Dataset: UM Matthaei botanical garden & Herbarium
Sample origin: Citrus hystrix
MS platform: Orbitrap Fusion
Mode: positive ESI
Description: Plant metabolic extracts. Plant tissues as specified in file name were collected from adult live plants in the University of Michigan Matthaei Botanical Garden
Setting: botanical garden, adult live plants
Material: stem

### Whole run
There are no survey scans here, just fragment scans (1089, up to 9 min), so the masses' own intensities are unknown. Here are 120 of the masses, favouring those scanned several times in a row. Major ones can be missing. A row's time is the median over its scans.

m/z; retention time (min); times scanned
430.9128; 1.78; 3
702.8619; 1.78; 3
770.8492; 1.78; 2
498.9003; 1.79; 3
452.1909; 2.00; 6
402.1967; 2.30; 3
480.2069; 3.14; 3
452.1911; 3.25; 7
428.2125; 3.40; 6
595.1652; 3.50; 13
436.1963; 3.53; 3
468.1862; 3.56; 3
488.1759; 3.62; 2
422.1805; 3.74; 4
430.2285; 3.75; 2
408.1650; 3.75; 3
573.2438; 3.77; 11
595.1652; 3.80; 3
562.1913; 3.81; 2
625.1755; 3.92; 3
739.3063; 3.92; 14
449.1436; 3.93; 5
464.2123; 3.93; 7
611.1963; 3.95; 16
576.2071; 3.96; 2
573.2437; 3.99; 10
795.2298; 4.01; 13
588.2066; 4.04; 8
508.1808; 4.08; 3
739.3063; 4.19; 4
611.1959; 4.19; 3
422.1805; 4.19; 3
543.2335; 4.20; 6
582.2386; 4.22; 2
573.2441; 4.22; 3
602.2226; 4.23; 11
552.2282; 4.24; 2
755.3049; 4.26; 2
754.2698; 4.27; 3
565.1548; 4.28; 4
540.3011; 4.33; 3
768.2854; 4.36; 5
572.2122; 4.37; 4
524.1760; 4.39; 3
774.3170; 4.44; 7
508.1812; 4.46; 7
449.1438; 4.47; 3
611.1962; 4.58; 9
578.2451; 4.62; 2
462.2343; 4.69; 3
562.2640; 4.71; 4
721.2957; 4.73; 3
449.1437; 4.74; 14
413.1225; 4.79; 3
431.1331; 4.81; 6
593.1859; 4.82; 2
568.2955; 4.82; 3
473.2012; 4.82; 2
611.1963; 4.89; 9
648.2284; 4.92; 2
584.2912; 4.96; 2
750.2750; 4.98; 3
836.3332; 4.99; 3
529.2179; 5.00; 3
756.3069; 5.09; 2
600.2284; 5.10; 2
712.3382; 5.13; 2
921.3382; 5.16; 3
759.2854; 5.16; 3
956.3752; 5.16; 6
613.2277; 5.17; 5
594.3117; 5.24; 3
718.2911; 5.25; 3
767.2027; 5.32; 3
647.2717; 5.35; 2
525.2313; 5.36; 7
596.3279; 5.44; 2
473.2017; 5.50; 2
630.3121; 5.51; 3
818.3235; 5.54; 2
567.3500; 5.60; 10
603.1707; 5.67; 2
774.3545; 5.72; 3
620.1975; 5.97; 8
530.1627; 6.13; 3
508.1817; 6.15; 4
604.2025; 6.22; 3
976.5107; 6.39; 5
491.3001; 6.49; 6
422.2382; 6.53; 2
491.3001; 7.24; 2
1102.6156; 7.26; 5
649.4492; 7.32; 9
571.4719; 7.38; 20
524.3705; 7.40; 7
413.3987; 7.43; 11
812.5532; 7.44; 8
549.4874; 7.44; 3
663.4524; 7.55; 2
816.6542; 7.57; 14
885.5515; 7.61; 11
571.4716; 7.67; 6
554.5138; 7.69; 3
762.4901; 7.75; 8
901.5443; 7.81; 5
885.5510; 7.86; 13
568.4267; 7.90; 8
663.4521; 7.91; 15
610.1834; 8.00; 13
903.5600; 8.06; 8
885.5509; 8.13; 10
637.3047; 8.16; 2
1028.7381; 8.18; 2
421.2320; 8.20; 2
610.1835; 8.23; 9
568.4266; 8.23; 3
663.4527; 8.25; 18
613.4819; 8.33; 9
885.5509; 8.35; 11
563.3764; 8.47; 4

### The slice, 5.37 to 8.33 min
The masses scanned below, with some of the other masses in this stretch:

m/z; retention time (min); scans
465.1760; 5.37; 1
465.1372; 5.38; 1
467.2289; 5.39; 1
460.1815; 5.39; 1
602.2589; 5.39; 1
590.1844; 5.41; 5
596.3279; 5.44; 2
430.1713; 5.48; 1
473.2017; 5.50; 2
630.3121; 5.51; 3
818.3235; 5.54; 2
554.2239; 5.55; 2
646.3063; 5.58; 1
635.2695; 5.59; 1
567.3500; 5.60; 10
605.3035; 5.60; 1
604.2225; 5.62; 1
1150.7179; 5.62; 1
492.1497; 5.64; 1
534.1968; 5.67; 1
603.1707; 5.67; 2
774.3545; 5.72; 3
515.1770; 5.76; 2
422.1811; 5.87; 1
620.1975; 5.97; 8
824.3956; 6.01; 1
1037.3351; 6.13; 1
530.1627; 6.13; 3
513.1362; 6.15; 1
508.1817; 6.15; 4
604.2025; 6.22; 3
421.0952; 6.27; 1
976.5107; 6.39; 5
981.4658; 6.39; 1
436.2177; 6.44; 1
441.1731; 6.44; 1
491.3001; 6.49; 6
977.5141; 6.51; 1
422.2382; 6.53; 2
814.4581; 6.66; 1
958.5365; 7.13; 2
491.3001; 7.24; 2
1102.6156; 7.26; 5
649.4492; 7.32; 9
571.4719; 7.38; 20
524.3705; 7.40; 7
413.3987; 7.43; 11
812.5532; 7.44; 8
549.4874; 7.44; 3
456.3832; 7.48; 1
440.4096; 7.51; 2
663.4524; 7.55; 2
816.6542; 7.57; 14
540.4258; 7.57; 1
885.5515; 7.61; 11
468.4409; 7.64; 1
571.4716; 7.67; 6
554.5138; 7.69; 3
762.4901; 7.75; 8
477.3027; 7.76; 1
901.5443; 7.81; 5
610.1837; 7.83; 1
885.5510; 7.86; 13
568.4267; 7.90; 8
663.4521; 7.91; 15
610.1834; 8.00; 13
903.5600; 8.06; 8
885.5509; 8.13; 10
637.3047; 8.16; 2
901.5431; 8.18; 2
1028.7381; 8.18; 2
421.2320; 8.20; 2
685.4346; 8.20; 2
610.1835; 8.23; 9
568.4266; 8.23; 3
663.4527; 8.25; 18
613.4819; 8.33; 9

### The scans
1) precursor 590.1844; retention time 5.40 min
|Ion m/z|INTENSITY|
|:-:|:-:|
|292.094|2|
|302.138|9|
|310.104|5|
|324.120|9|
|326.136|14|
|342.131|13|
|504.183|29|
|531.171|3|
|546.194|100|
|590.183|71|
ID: Best ion formula, uncertain: C26H33NNaO13+. This ion alone may not settle the call.
Assigned peaks:
- 302.138: C17H20NO4+
- 310.104: C16H17NNaO4+
- 324.120: C17H19NNaO4+
- 326.136: C17H21NNaO4+
- 342.131: C17H21NNaO5+
- 504.183: C23H31NNaO10+ loss of C3H2O3
- 546.194: C25H33NNaO11+ loss of CO2
- 590.183: precursor

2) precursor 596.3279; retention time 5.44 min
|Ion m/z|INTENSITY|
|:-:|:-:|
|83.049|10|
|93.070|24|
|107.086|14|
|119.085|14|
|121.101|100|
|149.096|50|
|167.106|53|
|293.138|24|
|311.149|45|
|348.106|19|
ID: Formula candidates: C27H50NO13+, score 0.76. The first would be C27H46O13 as [M+NH4]+. Assuming C27H50NO13+: fragments: 311.149 C16H23O6+, 293.138 C16H21O5+, 167.106 C10H15O2+, 149.096 C10H13O+, 121.101 C9H13+, 119.085 C9H11+, 107.086 C8H11+, 93.070 C7H9+, 83.049 C5H7O+. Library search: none.

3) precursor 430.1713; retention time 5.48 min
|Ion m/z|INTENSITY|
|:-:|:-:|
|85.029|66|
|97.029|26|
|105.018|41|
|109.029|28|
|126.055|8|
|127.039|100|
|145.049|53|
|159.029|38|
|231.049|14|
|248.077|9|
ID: C19H28NO10+; most likely C19H24O10 as [M+NH4]+. No structure assigned.
Assigned peaks:
- 85.029: C4H5O2+
- 97.029: C5H5O2+
- 105.018: C3H5O4+
- 109.029: C6H5O2+
- 127.039: C6H7O3+
- 145.049: C6H9O4+
- 159.029: C6H7O5+
- 231.049: C9H11O7+
Possible structures for C19H24O10 [M+NH4]+ (probability):
- 26% C=CCc1ccc(OC2OC(COC(=O)CC(=O)O)C(O)C(O)C2O)c(OC)c1
- 74% not listed

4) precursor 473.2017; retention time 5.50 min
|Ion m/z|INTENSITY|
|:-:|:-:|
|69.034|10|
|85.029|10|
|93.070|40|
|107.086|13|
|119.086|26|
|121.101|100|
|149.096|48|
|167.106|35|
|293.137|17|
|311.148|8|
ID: Composition C22H33O11+; not identified further.
Assigned peaks:
- 69.034: C4H5O+
- 85.029: C4H5O2+
- 93.070: C7H9+
- 107.086: C8H11+
- 119.086: C9H11+
- 121.101: C9H13+
- 149.096: C10H13O+
- 167.106: C10H15O2+
- 293.137: C16H21O5+
- 311.148: C16H23O6+

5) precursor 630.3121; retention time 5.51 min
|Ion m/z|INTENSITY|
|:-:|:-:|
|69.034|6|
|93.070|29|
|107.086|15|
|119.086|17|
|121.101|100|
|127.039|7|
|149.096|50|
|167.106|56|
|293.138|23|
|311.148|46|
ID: C30H48NO13+; most likely C30H44O13 as [M+NH4]+. No structure assigned. This scan alone may not settle the call.
Assigned peaks:
- 69.034: C4H5O+
- 93.070: C7H9+
- 107.086: C8H11+
- 119.086: C9H11+
- 121.101: C9H13+
- 127.039: C6H7O3+
- 149.096: C10H13O+
- 167.106: C10H15O2+
- 293.138: C16H21O5+
- 311.148: C16H23O6+

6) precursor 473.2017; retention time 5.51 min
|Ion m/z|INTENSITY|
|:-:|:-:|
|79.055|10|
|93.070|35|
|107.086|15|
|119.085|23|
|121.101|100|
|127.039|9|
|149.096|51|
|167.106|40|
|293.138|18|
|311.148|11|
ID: Composition C22H33O11+; not identified further.
Assigned peaks:
- 79.055: C6H7+
- 93.070: C7H9+
- 107.086: C8H11+
- 119.085: C9H11+
- 121.101: C9H13+
- 127.039: C6H7O3+
- 149.096: C10H13O+
- 167.106: C10H15O2+
- 293.138: C16H21O5+
- 311.148: C16H23O6+

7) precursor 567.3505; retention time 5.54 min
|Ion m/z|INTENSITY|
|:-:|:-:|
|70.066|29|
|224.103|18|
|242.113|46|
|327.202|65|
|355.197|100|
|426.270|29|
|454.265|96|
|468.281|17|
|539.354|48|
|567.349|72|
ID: C27H47N6O7+; most likely C27H46N6O7 as [M+H]+. No structure assigned. Likely class: Carboxylic acids and derivatives.
Assigned peaks:
- 70.066: C4H8N+
- 224.103: C10H14N3O3+
- 242.113: C10H16N3O4+
- 327.202: C15H27N4O4+
- 355.197: C16H27N4O5+
- 426.270: C20H36N5O5+
- 454.265: C21H36N5O6+
- 468.281: C22H38N5O6+ loss of C5H9NO
- 539.354: C26H47N6O6+ loss of CO
- 567.349: precursor
Possible structures for C27H46N6O7 [M+H]+ (probability):
- 9% Cyclo(glycylleucylvalylleucylprolylseryl), CC(C)CC1N=C(O)C(C(C)C)N=C(O)C(CC(C)C)N=C(O)CN=C(O)C(CO)N=C(O)C2CCCN2C1=O
- 6% CCC(C)C1NC(=O)CNC(=O)C(CO)NC(=O)C2CCCN2C(=O)C(C(C)CC)NC(=O)C(C(C)C)NC1=O (in silico)
- 85% not listed

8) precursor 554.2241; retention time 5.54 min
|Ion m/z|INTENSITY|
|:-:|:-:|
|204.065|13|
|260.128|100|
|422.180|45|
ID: Best ion formula, uncertain: C26H36NO12+. This scan alone may not settle the call.
Assigned peaks:
- 204.065: C11H10NO3+
- 260.128: C15H18NO3+
- 422.180: C21H28NO8+

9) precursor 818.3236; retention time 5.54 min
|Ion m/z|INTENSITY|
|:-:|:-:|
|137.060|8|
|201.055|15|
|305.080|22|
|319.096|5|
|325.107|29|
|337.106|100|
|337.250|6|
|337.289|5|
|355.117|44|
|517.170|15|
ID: C40H52NO17+; most likely C40H48O17 as [M+NH4]+. No structure assigned.
Assigned peaks:
- 137.060: C8H9O2+
- 201.055: C12H9O3+
- 305.080: C19H13O4+
- 319.096: C20H15O4+
- 325.107: C19H17O5+
- 337.106: C20H17O5+
- 337.289: C25H37+
- 355.117: C20H19O6+
- 517.170: C26H29O11+

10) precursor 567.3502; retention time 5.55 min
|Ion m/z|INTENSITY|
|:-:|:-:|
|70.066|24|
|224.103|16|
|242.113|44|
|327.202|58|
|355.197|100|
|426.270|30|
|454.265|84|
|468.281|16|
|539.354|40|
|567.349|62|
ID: C27H47N6O7+; most likely C27H46N6O7 as [M+H]+. No structure assigned. Likely class: Carboxylic acids and derivatives.
Assigned peaks:
- 70.066: C4H8N+
- 224.103: C10H14N3O3+
- 242.113: C10H16N3O4+
- 327.202: C15H27N4O4+
- 355.197: C16H27N4O5+
- 426.270: C20H36N5O5+
- 454.265: C21H36N5O6+
- 468.281: C22H38N5O6+ loss of C5H9NO
- 539.354: C26H47N6O6+ loss of CO
- 567.349: precursor
Possible structures for C27H46N6O7 [M+H]+ (probability):
- 9% Cyclo(glycylleucylvalylleucylprolylseryl), CC(C)CC1N=C(O)C(C(C)C)N=C(O)C(CC(C)C)N=C(O)CN=C(O)C(CO)N=C(O)C2CCCN2C1=O
- 6% CCC(C)C1NC(=O)CNC(=O)C(CO)NC(=O)C2CCCN2C(=O)C(C(C)CC)NC(=O)C(C(C)C)NC1=O (in silico)
- 85% not listed

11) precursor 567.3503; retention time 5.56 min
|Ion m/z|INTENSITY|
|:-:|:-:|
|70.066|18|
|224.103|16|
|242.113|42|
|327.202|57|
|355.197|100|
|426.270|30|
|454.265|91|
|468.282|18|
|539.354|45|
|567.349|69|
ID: C27H47N6O7+; most likely C27H46N6O7 as [M+H]+. No structure assigned. Likely class: Carboxylic acids and derivatives.
Assigned peaks:
- 70.066: C4H8N+
- 224.103: C10H14N3O3+
- 242.113: C10H16N3O4+
- 327.202: C15H27N4O4+
- 355.197: C16H27N4O5+
- 426.270: C20H36N5O5+
- 454.265: C21H36N5O6+
- 468.282: C22H38N5O6+ loss of C5H9NO
- 539.354: C26H47N6O6+ loss of CO
- 567.349: precursor
Possible structures for C27H46N6O7 [M+H]+ (probability):
- 9% Cyclo(glycylleucylvalylleucylprolylseryl), CC(C)CC1N=C(O)C(C(C)C)N=C(O)C(CC(C)C)N=C(O)CN=C(O)C(CO)N=C(O)C2CCCN2C1=O
- 6% CCC(C)C1NC(=O)CNC(=O)C(CO)NC(=O)C2CCCN2C(=O)C(C(C)CC)NC(=O)C(C(C)C)NC1=O (in silico)
- 85% not listed

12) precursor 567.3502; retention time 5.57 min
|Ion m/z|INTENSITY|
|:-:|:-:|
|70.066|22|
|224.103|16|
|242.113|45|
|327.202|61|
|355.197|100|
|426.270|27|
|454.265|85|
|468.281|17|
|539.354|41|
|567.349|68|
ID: C27H47N6O7+; most likely C27H46N6O7 as [M+H]+. No structure assigned. Likely class: Carboxylic acids and derivatives.
Assigned peaks:
- 70.066: C4H8N+
- 224.103: C10H14N3O3+
- 242.113: C10H16N3O4+
- 327.202: C15H27N4O4+
- 355.197: C16H27N4O5+
- 426.270: C20H36N5O5+
- 454.265: C21H36N5O6+
- 468.281: C22H38N5O6+ loss of C5H9NO
- 539.354: C26H47N6O6+ loss of CO
- 567.349: precursor
Possible structures for C27H46N6O7 [M+H]+ (probability):
- 9% Cyclo(glycylleucylvalylleucylprolylseryl), CC(C)CC1N=C(O)C(C(C)C)N=C(O)C(CC(C)C)N=C(O)CN=C(O)C(CO)N=C(O)C2CCCN2C1=O
- 6% CCC(C)C1NC(=O)CNC(=O)C(CO)NC(=O)C2CCCN2C(=O)C(C(C)CC)NC(=O)C(C(C)C)NC1=O (in silico)
- 85% not listed

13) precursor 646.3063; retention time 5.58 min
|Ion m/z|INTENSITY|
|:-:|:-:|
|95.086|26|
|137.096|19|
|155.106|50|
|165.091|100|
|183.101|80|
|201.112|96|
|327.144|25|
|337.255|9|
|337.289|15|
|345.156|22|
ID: Fragments with one fitting formula: 155.106 C9H15O2+, 137.096 C9H13O+. Formula: undetermined. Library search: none.

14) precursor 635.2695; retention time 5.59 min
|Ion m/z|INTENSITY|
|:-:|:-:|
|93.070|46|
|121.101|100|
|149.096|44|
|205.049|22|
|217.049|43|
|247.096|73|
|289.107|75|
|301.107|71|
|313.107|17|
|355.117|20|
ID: Comes out with scan 5, and the two masses fit one molecule, C30H44O13, as [M+NH4]+ there and [M+Na]+ here. Going by this scan only: Best ion formula, uncertain: C32H43O13+.
Assigned peaks:
- 93.070: C7H9+
- 121.101: C9H13+
- 149.096: C10H13O+
- 205.049: C11H9O4+
- 217.049: C12H9O4+
- 247.096: C14H15O4+
- 289.107: C16H17O5+
- 301.107: C17H17O5+
- 313.107: C18H17O5+
- 355.117: C20H19O6+

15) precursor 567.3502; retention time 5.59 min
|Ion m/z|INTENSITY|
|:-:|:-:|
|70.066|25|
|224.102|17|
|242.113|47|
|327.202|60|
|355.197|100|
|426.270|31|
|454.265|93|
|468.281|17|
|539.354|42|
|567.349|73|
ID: C27H47N6O7+; most likely C27H46N6O7 as [M+H]+. No structure assigned. Likely class: Carboxylic acids and derivatives.
Assigned peaks:
- 70.066: C4H8N+
- 224.102: C10H14N3O3+
- 242.113: C10H16N3O4+
- 327.202: C15H27N4O4+
- 355.197: C16H27N4O5+
- 426.270: C20H36N5O5+
- 454.265: C21H36N5O6+
- 468.281: C22H38N5O6+ loss of C5H9NO
- 539.354: C26H47N6O6+ loss of CO
- 567.349: precursor
Possible structures for C27H46N6O7 [M+H]+ (probability):
- 9% Cyclo(glycylleucylvalylleucylprolylseryl), CC(C)CC1N=C(O)C(C(C)C)N=C(O)C(CC(C)C)N=C(O)CN=C(O)C(CO)N=C(O)C2CCCN2C1=O
- 6% CCC(C)C1NC(=O)CNC(=O)C(CO)NC(=O)C2CCCN2C(=O)C(C(C)CC)NC(=O)C(C(C)C)NC1=O (in silico)
- 85% not listed

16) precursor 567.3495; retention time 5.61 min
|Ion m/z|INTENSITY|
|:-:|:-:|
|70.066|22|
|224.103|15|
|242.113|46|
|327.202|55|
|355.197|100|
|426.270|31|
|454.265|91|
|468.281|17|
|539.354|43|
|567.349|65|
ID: C27H47N6O7+; most likely C27H46N6O7 as [M+H]+. No structure assigned. Likely class: Carboxylic acids and derivatives.
Assigned peaks:
- 70.066: C4H8N+
- 224.103: C10H14N3O3+
- 242.113: C10H16N3O4+
- 327.202: C15H27N4O4+
- 355.197: C16H27N4O5+
- 426.270: C20H36N5O5+
- 454.265: C21H36N5O6+
- 468.281: C22H38N5O6+ loss of C5H9NO
- 539.354: C26H47N6O6+ loss of CO
- 567.349: precursor
Possible structures for C27H46N6O7 [M+H]+ (probability):
- 9% Cyclo(glycylleucylvalylleucylprolylseryl), CC(C)CC1N=C(O)C(C(C)C)N=C(O)C(CC(C)C)N=C(O)CN=C(O)C(CO)N=C(O)C2CCCN2C1=O
- 6% CCC(C)C1NC(=O)CNC(=O)C(CO)NC(=O)C2CCCN2C(=O)C(C(C)CC)NC(=O)C(C(C)C)NC1=O (in silico)
- 85% not listed

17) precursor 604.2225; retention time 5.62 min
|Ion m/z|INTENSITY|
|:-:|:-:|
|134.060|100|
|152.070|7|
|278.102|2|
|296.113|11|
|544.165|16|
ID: Best ion formula, uncertain: C26H38NO15+. This scan alone may not settle the call.
Assigned peaks:
- 152.070: C8H10NO2+
- 296.113: C14H18NO6+
- 544.165: C23H30NO14+ loss of C3H8O

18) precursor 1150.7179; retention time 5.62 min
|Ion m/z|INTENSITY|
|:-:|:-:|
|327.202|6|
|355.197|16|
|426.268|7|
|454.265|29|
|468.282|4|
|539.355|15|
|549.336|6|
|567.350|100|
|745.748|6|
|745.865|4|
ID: Comes out with scan 7, and together they fit one molecule, C27H46N6O7, as [M+H]+ there and [2M+NH4]+ here. So this ion is probably C54H96N13O14+.

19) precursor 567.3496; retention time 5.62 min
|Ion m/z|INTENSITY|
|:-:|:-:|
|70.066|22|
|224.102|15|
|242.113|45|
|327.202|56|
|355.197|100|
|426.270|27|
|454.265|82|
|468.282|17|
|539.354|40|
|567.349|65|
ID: C27H47N6O7+; most likely C27H46N6O7 as [M+H]+. No structure assigned. Likely class: Carboxylic acids and derivatives.
Assigned peaks:
- 70.066: C4H8N+
- 224.102: C10H14N3O3+
- 242.113: C10H16N3O4+
- 327.202: C15H27N4O4+
- 355.197: C16H27N4O5+
- 426.270: C20H36N5O5+
- 454.265: C21H36N5O6+
- 468.282: C22H38N5O6+ loss of C5H9NO
- 539.354: C26H47N6O6+ loss of CO
- 567.349: precursor
Possible structures for C27H46N6O7 [M+H]+ (probability):
- 9% Cyclo(glycylleucylvalylleucylprolylseryl), CC(C)CC1N=C(O)C(C(C)C)N=C(O)C(CC(C)C)N=C(O)CN=C(O)C(CO)N=C(O)C2CCCN2C1=O
- 6% CCC(C)C1NC(=O)CNC(=O)C(CO)NC(=O)C2CCCN2C(=O)C(C(C)CC)NC(=O)C(C(C)C)NC1=O (in silico)
- 85% not listed

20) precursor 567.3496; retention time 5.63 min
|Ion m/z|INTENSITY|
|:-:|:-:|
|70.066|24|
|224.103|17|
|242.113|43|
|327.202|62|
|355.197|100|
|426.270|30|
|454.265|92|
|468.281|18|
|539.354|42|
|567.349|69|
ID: C27H47N6O7+; most likely C27H46N6O7 as [M+H]+. No structure assigned. Likely class: Carboxylic acids and derivatives.
Assigned peaks:
- 70.066: C4H8N+
- 224.103: C10H14N3O3+
- 242.113: C10H16N3O4+
- 327.202: C15H27N4O4+
- 355.197: C16H27N4O5+
- 426.270: C20H36N5O5+
- 454.265: C21H36N5O6+
- 468.281: C22H38N5O6+ loss of C5H9NO
- 539.354: C26H47N6O6+ loss of CO
- 567.349: precursor
Possible structures for C27H46N6O7 [M+H]+ (probability):
- 9% Cyclo(glycylleucylvalylleucylprolylseryl), CC(C)CC1N=C(O)C(C(C)C)N=C(O)C(CC(C)C)N=C(O)CN=C(O)C(CO)N=C(O)C2CCCN2C1=O
- 6% CCC(C)C1NC(=O)CNC(=O)C(CO)NC(=O)C2CCCN2C(=O)C(C(C)CC)NC(=O)C(C(C)C)NC1=O (in silico)
- 85% not listed

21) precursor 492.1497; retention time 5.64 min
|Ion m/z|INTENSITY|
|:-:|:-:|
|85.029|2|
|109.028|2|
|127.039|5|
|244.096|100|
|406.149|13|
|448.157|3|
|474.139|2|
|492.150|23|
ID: Best ion formula, uncertain: C23H26NO11+.
Assigned peaks:
- 127.039: C6H7O3+
- 244.096: C14H14NO3+
- 406.149: C20H24NO8+ loss of C3H2O3
- 492.150: precursor

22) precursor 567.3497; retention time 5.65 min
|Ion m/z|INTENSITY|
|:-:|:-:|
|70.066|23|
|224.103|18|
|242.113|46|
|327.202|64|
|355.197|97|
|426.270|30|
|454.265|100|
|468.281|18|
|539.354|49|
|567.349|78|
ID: C27H47N6O7+; most likely C27H46N6O7 as [M+H]+. No structure assigned. Likely class: Carboxylic acids and derivatives.
Assigned peaks:
- 70.066: C4H8N+
- 224.103: C10H14N3O3+
- 242.113: C10H16N3O4+
- 327.202: C15H27N4O4+
- 355.197: C16H27N4O5+
- 426.270: C20H36N5O5+
- 454.265: C21H36N5O6+
- 468.281: C22H38N5O6+ loss of C5H9NO
- 539.354: C26H47N6O6+ loss of CO
- 567.349: precursor
Possible structures for C27H46N6O7 [M+H]+ (probability):
- 9% Cyclo(glycylleucylvalylleucylprolylseryl), CC(C)CC1N=C(O)C(C(C)C)N=C(O)C(CC(C)C)N=C(O)CN=C(O)C(CO)N=C(O)C2CCCN2C1=O
- 6% CCC(C)C1NC(=O)CNC(=O)C(CO)NC(=O)C2CCCN2C(=O)C(C(C)CC)NC(=O)C(C(C)C)NC1=O (in silico)
- 85% not listed

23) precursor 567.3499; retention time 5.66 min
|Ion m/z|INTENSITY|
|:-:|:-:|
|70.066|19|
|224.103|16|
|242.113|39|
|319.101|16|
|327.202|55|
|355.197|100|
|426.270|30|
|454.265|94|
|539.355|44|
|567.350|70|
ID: C27H47N6O7+; most likely C27H46N6O7 as [M+H]+. No structure assigned. Likely class: Carboxylic acids and derivatives.
Assigned peaks:
- 70.066: C4H8N+
- 224.103: C10H14N3O3+
- 242.113: C10H16N3O4+
- 327.202: C15H27N4O4+
- 355.197: C16H27N4O5+
- 426.270: C20H36N5O5+
- 454.265: C21H36N5O6+
- 539.355: C26H47N6O6+ loss of CO
- 567.350: precursor
Possible structures for C27H46N6O7 [M+H]+ (probability):
- 9% Cyclo(glycylleucylvalylleucylprolylseryl), CC(C)CC1N=C(O)C(C(C)C)N=C(O)C(CC(C)C)N=C(O)CN=C(O)C(CO)N=C(O)C2CCCN2C1=O
- 6% CCC(C)C1NC(=O)CNC(=O)C(CO)NC(=O)C2CCCN2C(=O)C(C(C)CC)NC(=O)C(C(C)C)NC1=O (in silico)
- 85% not listed

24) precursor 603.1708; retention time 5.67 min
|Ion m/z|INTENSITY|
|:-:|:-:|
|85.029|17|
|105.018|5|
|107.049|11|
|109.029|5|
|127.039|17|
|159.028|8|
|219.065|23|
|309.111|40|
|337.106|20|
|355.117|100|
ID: C29H31O14+; most likely C29H30O14 as [M+H]+. No structure assigned. Likely class: Flavonoids.
Assigned peaks:
- 85.029: C4H5O2+
- 105.018: C3H5O4+
- 107.049: C7H7O+
- 109.029: C6H5O2+
- 127.039: C6H7O3+
- 159.028: C6H7O5+
- 219.065: C12H11O4+
- 309.111: C19H17O4+
- 337.106: C20H17O5+
- 355.117: C20H19O6+

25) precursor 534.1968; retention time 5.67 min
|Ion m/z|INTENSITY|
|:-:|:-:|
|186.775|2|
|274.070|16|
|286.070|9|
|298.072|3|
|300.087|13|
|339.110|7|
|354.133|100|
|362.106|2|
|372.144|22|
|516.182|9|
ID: Precursor ion composition C26H32NO11+; no structure assigned.
Assigned peaks:
- 274.070: C14H12NO5+
- 286.070: C15H12NO5+
- 300.087: C16H14NO5+
- 354.133: C20H20NO5+
- 372.144: C20H22NO6+

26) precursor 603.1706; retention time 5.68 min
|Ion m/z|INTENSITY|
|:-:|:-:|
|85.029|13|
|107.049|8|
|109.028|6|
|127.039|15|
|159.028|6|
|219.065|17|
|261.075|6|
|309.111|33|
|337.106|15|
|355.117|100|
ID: C29H31O14+; most likely C29H30O14 as [M+H]+. No structure assigned. Likely class: Flavonoids.
Assigned peaks:
- 85.029: C4H5O2+
- 107.049: C7H7O+
- 109.028: C6H5O2+
- 127.039: C6H7O3+
- 159.028: C6H7O5+
- 219.065: C12H11O4+
- 261.075: C14H13O5+
- 309.111: C19H17O4+
- 337.106: C20H17O5+
- 355.117: C20H19O6+

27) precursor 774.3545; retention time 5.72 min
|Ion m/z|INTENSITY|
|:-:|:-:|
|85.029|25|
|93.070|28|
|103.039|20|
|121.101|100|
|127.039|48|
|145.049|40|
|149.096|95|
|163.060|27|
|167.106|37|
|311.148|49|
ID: Fragments with one fitting formula: 149.096 C10H13O+, 145.049 C6H9O4+, 127.039 C6H7O3+, 121.101 C9H13+, 103.039 C4H7O3+, 93.070 C7H9+. Formula: undetermined. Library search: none.

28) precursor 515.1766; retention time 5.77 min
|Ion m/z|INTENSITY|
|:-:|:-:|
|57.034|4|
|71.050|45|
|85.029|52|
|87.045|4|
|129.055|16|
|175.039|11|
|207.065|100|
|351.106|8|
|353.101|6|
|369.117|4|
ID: Best ion formula, uncertain: C23H31O13+.
Assigned peaks:
- 71.050: C4H7O+
- 85.029: C4H5O2+
- 129.055: C6H9O3+
- 175.039: C10H7O3+
- 207.065: C11H11O4+
- 351.106: C17H19O8+
- 353.101: C20H17O6+

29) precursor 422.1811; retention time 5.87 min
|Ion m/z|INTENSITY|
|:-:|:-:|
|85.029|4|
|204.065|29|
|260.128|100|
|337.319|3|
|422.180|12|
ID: Mass differences fit C6H10O5 to 260.128. Formula candidates: C21H28NO8+, score 0.75; C22H32NO3S2+, score 0.10. The first would be C21H24O8 as [M+NH4]+. Assuming C21H28NO8+: assigned ions: 260.128 C15H18NO3+, 204.065 C11H10NO3+. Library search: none.

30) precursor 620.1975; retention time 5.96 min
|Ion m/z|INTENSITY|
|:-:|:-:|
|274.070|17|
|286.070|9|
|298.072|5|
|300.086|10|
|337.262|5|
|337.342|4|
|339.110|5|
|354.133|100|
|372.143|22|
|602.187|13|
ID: Best ion formula, uncertain: C29H34NO14+.
Assigned peaks:
- 274.070: C14H12NO5+
- 286.070: C15H12NO5+
- 298.072: C16H12NO5+
- 300.086: C16H14NO5+
- 354.133: C20H20NO5+
- 372.143: C20H22NO6+
- 602.187: C29H32NO13+ loss of H2O

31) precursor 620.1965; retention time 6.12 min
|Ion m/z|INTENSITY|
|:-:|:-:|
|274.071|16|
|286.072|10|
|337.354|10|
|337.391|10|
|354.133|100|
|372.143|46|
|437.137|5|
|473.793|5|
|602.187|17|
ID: Best ion formula, uncertain: C29H34NO14+.
Assigned peaks:
- 274.071: C14H12NO5+
- 354.133: C20H20NO5+
- 372.143: C20H22NO6+
- 437.137: C28H21O5+
- 602.187: C29H32NO13+ loss of H2O

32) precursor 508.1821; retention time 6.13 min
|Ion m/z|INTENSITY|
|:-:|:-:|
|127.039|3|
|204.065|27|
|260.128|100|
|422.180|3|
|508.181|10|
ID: Best ion formula, uncertain: C24H30NO11+. This scan alone may not settle the call.
Assigned peaks:
- 204.065: C11H10NO3+
- 260.128: C15H18NO3+
- 508.181: precursor

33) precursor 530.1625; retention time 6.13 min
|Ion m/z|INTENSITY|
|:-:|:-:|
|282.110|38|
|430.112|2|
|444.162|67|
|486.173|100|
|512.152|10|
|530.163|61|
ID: Precursor ion composition C24H29NNaO11+; no structure assigned.
Assigned peaks:
- 282.110: C15H17NNaO3+
- 444.162: C21H27NNaO8+ loss of C3H2O3
- 486.173: C23H29NNaO9+ loss of CO2
- 512.152: C24H27NNaO10+ loss of H2O
- 530.163: precursor

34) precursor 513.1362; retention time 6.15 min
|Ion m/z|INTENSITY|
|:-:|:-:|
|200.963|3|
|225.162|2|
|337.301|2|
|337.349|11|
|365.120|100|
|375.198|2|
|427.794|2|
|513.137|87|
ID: Best ion formula, uncertain: C24H26NaO11+. Likely class: Carboxylic acids and derivatives.
Assigned peaks:
- 365.120: C16H22NaO8+
- 513.137: precursor

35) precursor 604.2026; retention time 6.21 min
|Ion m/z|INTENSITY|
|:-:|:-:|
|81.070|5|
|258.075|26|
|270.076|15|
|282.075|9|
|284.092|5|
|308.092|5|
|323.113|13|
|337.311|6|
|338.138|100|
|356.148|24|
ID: C29H34NO13+; most likely C29H33NO13 as [M+H]+. No structure assigned. Likely class: Quinolines and derivatives.
Assigned peaks:
- 81.070: C6H9+
- 258.075: C14H12NO4+
- 270.076: C15H12NO4+
- 282.075: C16H12NO4+
- 284.092: C16H14NO4+
- 308.092: C18H14NO4+
- 323.113: C16H19O7+
- 338.138: C20H20NO4+
- 356.148: C20H22NO5+

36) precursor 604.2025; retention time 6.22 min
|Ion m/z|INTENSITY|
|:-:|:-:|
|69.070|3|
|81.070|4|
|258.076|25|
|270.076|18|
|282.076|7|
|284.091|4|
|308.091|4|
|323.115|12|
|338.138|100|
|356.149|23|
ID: C29H34NO13+; most likely C29H33NO13 as [M+H]+. No structure assigned. Likely class: Quinolines and derivatives.
Assigned peaks:
- 258.076: C14H12NO4+
- 270.076: C15H12NO4+
- 282.076: C16H12NO4+
- 284.091: C16H14NO4+
- 323.115: C19H17NO4+•
- 338.138: C20H20NO4+
- 356.149: C20H22NO5+

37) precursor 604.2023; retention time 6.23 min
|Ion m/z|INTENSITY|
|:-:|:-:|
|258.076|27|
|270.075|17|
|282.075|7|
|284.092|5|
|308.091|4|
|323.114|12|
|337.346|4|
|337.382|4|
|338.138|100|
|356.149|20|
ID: C29H34NO13+; most likely C29H33NO13 as [M+H]+. No structure assigned. Likely class: Quinolines and derivatives.
Assigned peaks:
- 258.076: C14H12NO4+
- 270.075: C15H12NO4+
- 282.075: C16H12NO4+
- 284.092: C16H14NO4+
- 323.114: C19H17NO4+•
- 338.138: C20H20NO4+
- 356.149: C20H22NO5+

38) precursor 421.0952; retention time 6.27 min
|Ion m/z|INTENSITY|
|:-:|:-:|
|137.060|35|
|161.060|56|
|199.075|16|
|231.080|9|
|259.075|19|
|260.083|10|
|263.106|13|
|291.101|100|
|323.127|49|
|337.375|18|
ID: Best ion formula, uncertain: C20H21O8S+.
Assigned peaks:
- 137.060: C8H9O2+
- 161.060: C10H9O2+
- 199.075: C13H11O2+
- 231.080: C17H11O+
- 259.075: C18H11O2+
- 263.106: C18H15O2+
- 291.101: C19H15O3+
- 323.127: C20H19O4+ loss of H2O4S

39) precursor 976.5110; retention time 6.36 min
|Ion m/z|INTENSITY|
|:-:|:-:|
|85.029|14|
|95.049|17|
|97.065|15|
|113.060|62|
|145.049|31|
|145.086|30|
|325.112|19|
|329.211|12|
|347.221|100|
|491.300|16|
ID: C47H78NO20+; most likely C47H74O20 as [M+NH4]+. No structure assigned.
Assigned peaks:
- 85.029: C4H5O2+
- 95.049: C6H7O+
- 97.065: C6H9O+
- 113.060: C6H9O2+
- 145.049: C6H9O4+
- 145.086: C7H13O3+
- 325.112: C12H21O10+
- 329.211: C21H29O3+
- 347.221: C21H31O4+
- 491.300: C28H43O7+

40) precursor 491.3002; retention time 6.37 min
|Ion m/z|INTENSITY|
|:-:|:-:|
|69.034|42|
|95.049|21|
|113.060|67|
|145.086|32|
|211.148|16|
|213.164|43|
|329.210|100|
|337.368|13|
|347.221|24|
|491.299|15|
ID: Composition C28H43O7+; not identified further.
Assigned peaks:
- 69.034: C4H5O+
- 95.049: C6H7O+
- 113.060: C6H9O2+
- 145.086: C7H13O3+
- 211.148: C16H19+
- 213.164: C16H21+
- 329.210: C21H29O3+
- 347.221: C21H31O4+
- 491.299: precursor
Possible structures for C28H42O7 [M+H]+ (probability):
- 18% COC1CC(OC2CCC3(C)C(=CCC4C3CCC3(C)C5C6COC43OC5CO6)C2)OC(C)C1O
- 82% not listed

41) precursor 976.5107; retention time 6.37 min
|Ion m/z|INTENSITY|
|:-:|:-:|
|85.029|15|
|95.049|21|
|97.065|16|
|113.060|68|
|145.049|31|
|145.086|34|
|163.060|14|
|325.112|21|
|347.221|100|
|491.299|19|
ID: C47H78NO20+; most likely C47H74O20 as [M+NH4]+. No structure assigned.
Assigned peaks:
- 85.029: C4H5O2+
- 95.049: C6H7O+
- 97.065: C6H9O+
- 113.060: C6H9O2+
- 145.049: C6H9O4+
- 145.086: C7H13O3+
- 163.060: C6H11O5+
- 325.112: C12H21O10+
- 347.221: C21H31O4+
- 491.299: C28H43O7+

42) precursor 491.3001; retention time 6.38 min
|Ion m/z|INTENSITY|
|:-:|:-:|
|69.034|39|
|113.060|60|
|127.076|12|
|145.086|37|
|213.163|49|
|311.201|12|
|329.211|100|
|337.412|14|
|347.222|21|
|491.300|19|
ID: Composition C28H43O7+; not identified further.
Assigned peaks:
- 69.034: C4H5O+
- 113.060: C6H9O2+
- 127.076: C7H11O2+
- 145.086: C7H13O3+
- 213.163: C16H21+
- 311.201: C21H27O2+
- 329.211: C21H29O3+
- 347.222: C21H31O4+
- 491.300: precursor
Possible structures for C28H42O7 [M+H]+ (probability):
- 18% COC1CC(OC2CCC3(C)C(=CCC4C3CCC3(C)C5C6COC43OC5CO6)C2)OC(C)C1O
- 82% not listed

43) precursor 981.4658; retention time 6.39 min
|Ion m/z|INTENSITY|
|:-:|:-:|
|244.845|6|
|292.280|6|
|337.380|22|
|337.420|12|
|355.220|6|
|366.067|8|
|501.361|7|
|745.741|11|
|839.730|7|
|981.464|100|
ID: Elutes with scan 39, and the two masses fit one molecule, C47H74O20, as [M+NH4]+ there and [M+Na]+ here. The ion is then C47H74NaO20+.

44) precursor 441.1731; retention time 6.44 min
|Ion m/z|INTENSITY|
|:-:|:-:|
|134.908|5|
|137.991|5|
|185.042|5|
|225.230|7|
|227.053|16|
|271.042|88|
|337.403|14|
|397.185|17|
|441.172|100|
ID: Best ion formula, uncertain: C19H30NaO10+.
Assigned peaks:
- 185.042: C6H10NaO5+
- 227.053: C8H12NaO6+
- 271.042: C9H12NaO8+
- 441.172: precursor

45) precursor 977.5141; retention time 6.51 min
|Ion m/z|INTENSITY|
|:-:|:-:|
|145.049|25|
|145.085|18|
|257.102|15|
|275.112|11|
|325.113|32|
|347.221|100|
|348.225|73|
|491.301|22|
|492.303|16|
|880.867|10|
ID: C47H78NO20+; most likely C47H74O20 as [M+NH4]+. No structure assigned. The selected precursor is its M+1 isotope peak.

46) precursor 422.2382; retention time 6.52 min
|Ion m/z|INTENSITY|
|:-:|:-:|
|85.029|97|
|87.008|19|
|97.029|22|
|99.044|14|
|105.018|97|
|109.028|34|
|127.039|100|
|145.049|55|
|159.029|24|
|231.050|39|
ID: C19H36NO9+; most likely C19H32O9 as [M+NH4]+. No structure assigned.
Assigned peaks:
- 85.029: C4H5O2+
- 87.008: C3H3O3+
- 97.029: C5H5O2+
- 99.044: C5H7O2+
- 105.018: C3H5O4+
- 109.028: C6H5O2+
- 127.039: C6H7O3+
- 145.049: C6H9O4+
- 159.029: C6H7O5+
- 231.050: C9H11O7+
Possible structures for C19H32O9 [M+NH4]+ (probability):
- 34% CC(C)=CCCC(C)CCOC1OC(COC(=O)CC(=O)O)C(O)C(O)C1O
- 66% not listed

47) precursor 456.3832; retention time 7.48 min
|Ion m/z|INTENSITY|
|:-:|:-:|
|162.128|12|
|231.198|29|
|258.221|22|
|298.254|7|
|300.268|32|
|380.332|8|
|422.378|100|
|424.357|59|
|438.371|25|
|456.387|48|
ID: Best ion formula, uncertain: C30H50NO2+.
Assigned peaks:
- 162.128: C11H16N+
- 231.198: C16H25N+•
- 258.221: C18H28N+
- 298.254: C21H32N+
- 300.268: C21H34N+
- 380.332: C27H42N+ loss of C3H8O2
- 424.357: C29H46NO+ loss of CH4O
- 456.387: precursor

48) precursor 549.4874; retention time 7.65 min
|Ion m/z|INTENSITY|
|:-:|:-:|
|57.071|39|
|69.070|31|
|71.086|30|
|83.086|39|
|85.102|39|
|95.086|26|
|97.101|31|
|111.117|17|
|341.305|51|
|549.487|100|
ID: C35H65O4+; most likely C35H66O5 as [M+H-H2O]+. No structure assigned. Likely class: Glycerolipids.
Assigned peaks:
- 57.071: C4H9+
- 69.070: C5H9+
- 71.086: C5H11+
- 83.086: C6H11+
- 85.102: C6H13+
- 95.086: C7H11+
- 97.101: C7H13+
- 111.117: C8H15+
- 341.305: C21H41O3+
- 549.487: precursor

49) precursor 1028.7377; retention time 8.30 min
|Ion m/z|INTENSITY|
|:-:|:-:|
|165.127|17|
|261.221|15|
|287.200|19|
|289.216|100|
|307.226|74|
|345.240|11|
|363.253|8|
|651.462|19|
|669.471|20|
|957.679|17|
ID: Fragments with one fitting formula: 165.127 C11H17O+. Formula: undetermined. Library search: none.

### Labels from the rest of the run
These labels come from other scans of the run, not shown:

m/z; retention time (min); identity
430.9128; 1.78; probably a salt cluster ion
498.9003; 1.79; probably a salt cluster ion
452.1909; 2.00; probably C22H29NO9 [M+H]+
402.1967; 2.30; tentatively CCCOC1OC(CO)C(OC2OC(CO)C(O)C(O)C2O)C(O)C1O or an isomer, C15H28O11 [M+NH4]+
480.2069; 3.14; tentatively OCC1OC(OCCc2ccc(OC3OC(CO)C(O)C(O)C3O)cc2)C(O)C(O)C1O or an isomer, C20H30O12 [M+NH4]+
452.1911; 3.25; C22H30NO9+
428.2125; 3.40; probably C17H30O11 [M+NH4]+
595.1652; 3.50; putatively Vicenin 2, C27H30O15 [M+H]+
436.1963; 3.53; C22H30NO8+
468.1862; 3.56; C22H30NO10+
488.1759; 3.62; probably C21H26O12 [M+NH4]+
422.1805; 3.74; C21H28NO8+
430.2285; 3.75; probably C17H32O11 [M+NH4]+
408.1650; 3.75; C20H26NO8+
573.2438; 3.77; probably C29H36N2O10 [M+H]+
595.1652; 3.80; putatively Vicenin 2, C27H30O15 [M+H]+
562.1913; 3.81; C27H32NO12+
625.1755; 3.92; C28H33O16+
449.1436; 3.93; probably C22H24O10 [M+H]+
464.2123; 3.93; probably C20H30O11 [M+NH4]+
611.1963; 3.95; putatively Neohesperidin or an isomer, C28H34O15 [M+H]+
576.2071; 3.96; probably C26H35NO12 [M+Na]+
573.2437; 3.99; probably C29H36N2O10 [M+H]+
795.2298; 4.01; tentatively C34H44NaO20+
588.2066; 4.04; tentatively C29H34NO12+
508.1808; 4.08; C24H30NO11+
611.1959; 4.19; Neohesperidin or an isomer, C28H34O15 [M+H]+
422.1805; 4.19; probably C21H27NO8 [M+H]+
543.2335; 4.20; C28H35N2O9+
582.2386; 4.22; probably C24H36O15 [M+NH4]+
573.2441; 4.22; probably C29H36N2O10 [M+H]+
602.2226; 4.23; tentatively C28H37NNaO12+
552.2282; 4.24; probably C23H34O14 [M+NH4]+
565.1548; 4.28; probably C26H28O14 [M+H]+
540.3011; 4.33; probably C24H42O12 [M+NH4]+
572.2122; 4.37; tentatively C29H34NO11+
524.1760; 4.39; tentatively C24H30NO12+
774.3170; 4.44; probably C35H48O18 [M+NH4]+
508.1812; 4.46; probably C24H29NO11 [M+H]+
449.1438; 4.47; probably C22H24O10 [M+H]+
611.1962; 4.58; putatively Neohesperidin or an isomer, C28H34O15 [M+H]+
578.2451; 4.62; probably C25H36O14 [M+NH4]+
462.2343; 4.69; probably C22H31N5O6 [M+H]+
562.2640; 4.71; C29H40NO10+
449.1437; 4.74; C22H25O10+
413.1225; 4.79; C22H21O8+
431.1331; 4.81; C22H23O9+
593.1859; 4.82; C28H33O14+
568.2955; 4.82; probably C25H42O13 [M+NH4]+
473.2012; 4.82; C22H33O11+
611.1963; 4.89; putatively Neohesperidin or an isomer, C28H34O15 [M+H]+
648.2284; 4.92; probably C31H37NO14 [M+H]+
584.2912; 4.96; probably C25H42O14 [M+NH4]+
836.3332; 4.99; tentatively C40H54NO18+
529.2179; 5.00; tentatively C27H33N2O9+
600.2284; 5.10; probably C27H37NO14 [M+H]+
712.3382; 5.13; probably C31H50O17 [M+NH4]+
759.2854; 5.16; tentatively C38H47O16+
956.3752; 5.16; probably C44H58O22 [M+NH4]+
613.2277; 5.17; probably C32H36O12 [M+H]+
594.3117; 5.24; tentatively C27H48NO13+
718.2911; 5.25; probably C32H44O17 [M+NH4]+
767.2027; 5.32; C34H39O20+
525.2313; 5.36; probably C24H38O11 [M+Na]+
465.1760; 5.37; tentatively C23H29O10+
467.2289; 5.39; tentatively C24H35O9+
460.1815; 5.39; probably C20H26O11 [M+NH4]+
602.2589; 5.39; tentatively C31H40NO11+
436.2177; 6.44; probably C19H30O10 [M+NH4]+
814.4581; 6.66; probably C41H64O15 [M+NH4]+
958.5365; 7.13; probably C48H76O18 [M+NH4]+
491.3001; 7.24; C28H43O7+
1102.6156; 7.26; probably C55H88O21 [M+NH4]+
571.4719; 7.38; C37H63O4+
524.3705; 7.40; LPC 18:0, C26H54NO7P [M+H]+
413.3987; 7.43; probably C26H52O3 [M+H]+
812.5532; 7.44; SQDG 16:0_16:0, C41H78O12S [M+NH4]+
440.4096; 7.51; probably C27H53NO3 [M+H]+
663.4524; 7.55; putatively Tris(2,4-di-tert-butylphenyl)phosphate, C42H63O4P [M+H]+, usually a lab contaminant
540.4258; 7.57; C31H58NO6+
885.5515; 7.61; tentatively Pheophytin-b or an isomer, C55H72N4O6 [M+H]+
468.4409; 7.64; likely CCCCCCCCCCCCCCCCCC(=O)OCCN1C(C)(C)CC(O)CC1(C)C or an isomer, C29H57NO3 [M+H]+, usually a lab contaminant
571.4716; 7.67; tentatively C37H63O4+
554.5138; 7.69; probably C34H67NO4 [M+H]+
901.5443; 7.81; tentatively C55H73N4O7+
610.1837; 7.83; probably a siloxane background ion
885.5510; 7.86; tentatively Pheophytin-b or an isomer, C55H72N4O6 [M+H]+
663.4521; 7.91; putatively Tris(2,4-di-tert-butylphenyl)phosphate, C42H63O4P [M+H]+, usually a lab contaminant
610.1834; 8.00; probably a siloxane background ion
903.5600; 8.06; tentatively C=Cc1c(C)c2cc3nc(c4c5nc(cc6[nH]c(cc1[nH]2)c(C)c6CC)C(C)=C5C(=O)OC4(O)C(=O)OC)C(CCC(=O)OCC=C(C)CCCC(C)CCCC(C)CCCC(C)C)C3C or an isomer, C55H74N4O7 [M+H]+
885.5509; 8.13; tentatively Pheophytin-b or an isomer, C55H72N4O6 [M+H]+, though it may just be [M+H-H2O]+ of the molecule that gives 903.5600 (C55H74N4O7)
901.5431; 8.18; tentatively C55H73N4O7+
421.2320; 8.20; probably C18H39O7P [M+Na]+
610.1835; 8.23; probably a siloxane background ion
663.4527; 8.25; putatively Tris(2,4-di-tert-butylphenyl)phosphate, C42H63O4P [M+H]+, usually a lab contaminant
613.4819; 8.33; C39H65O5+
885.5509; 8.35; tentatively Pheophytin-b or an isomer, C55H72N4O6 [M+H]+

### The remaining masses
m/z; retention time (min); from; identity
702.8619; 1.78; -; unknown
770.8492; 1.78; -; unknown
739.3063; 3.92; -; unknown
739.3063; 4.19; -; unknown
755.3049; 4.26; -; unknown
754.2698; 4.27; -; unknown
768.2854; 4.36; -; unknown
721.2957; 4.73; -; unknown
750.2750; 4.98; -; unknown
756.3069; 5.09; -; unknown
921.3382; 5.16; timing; probably [M+H-H2O]+ of the molecule that gives 956.3752 (C44H58O22)
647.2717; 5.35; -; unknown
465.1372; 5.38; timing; probably [M+Na]+ of the molecule that gives 460.1815 (C20H26O11)
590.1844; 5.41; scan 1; tentatively C26H33NNaO13+
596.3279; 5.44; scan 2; unknown
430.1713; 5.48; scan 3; probably C19H24O10 [M+NH4]+
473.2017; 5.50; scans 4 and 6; C22H33O11+
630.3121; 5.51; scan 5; probably C30H44O13 [M+NH4]+
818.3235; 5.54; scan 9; probably C40H48O17 [M+NH4]+
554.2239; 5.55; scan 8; tentatively C26H36NO12+
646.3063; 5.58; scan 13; unknown
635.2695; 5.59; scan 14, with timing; tentatively C32H43O13+, though it may just be [M+Na]+ of the molecule that gives 630.3121 (C30H44O13)
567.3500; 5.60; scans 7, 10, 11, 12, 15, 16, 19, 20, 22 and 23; probably C27H46N6O7 [M+H]+
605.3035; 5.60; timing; probably [M+K]+ of the molecule that gives 567.3500 (C27H46N6O7)
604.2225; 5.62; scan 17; tentatively C26H38NO15+
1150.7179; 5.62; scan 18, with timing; probably [2M+NH4]+ of the molecule that gives 567.3500 (C27H46N6O7)
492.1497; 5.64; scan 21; tentatively C23H26NO11+
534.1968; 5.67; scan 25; C26H32NO11+
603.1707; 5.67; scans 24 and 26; probably C29H30O14 [M+H]+
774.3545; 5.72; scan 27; unknown
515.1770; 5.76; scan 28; tentatively C23H31O13+
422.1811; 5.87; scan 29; unknown
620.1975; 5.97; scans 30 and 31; tentatively C29H34NO14+
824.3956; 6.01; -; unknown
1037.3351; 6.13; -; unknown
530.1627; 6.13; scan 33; C24H29NNaO11+
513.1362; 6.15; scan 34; tentatively C24H26NaO11+
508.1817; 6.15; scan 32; tentatively C24H30NO11+
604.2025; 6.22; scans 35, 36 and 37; probably C29H33NO13 [M+H]+
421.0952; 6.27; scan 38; tentatively C20H21O8S+
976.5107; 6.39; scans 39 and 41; probably C47H74O20 [M+NH4]+
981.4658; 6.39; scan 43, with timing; probably [M+Na]+ of the molecule that gives 976.5107 (C47H74O20)
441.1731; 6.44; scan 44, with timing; probably [M+Na]+ of the molecule that gives 436.2177 (C19H30O10)
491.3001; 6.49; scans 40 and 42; C28H43O7+
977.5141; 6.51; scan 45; perhaps an isotope peak of C47H78NO20+
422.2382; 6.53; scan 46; probably C19H32O9 [M+NH4]+
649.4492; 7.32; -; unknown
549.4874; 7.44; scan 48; probably C35H66O5 [M+H-H2O]+
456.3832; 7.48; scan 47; tentatively C30H50NO2+
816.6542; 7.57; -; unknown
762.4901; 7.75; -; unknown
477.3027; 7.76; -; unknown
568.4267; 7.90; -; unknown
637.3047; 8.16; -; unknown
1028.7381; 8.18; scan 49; unknown
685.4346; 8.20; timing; probably [M+Na]+ of the molecule that gives 663.4527 (putatively Tris(2,4-di-tert-butylphenyl)phosphate), usually a lab contaminant
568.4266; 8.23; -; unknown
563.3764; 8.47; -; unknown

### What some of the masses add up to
- At 5.16 min, 2 masses probably come from one molecule, C44H58O22: 956.3752 [M+NH4]+ and 921.3382 [M+H-H2O]+.
- At 5.39 min, 2 masses probably come from one molecule, C20H26O11: 460.1815 [M+NH4]+ and 465.1372 [M+Na]+.
- At 5.60 min, 3 masses probably come from one molecule, C27H46N6O7: 567.3500 [M+H]+, 605.3035 [M+K]+ and 1150.7179 [2M+NH4]+.
- At 6.39 min, 2 masses probably come from one molecule, C47H74O20: 976.5107 [M+NH4]+ and 981.4658 [M+Na]+.
- At 6.44 min, 2 masses probably come from one molecule, C19H30O10: 436.2177 [M+NH4]+ and 441.1731 [M+Na]+.
- At 8.25 min, 2 masses probably come from one molecule, putatively Tris(2,4-di-tert-butylphenyl)phosphate (C42H63O4P), usually a lab contaminant: 663.4527 [M+H]+ and 685.4346 [M+Na]+.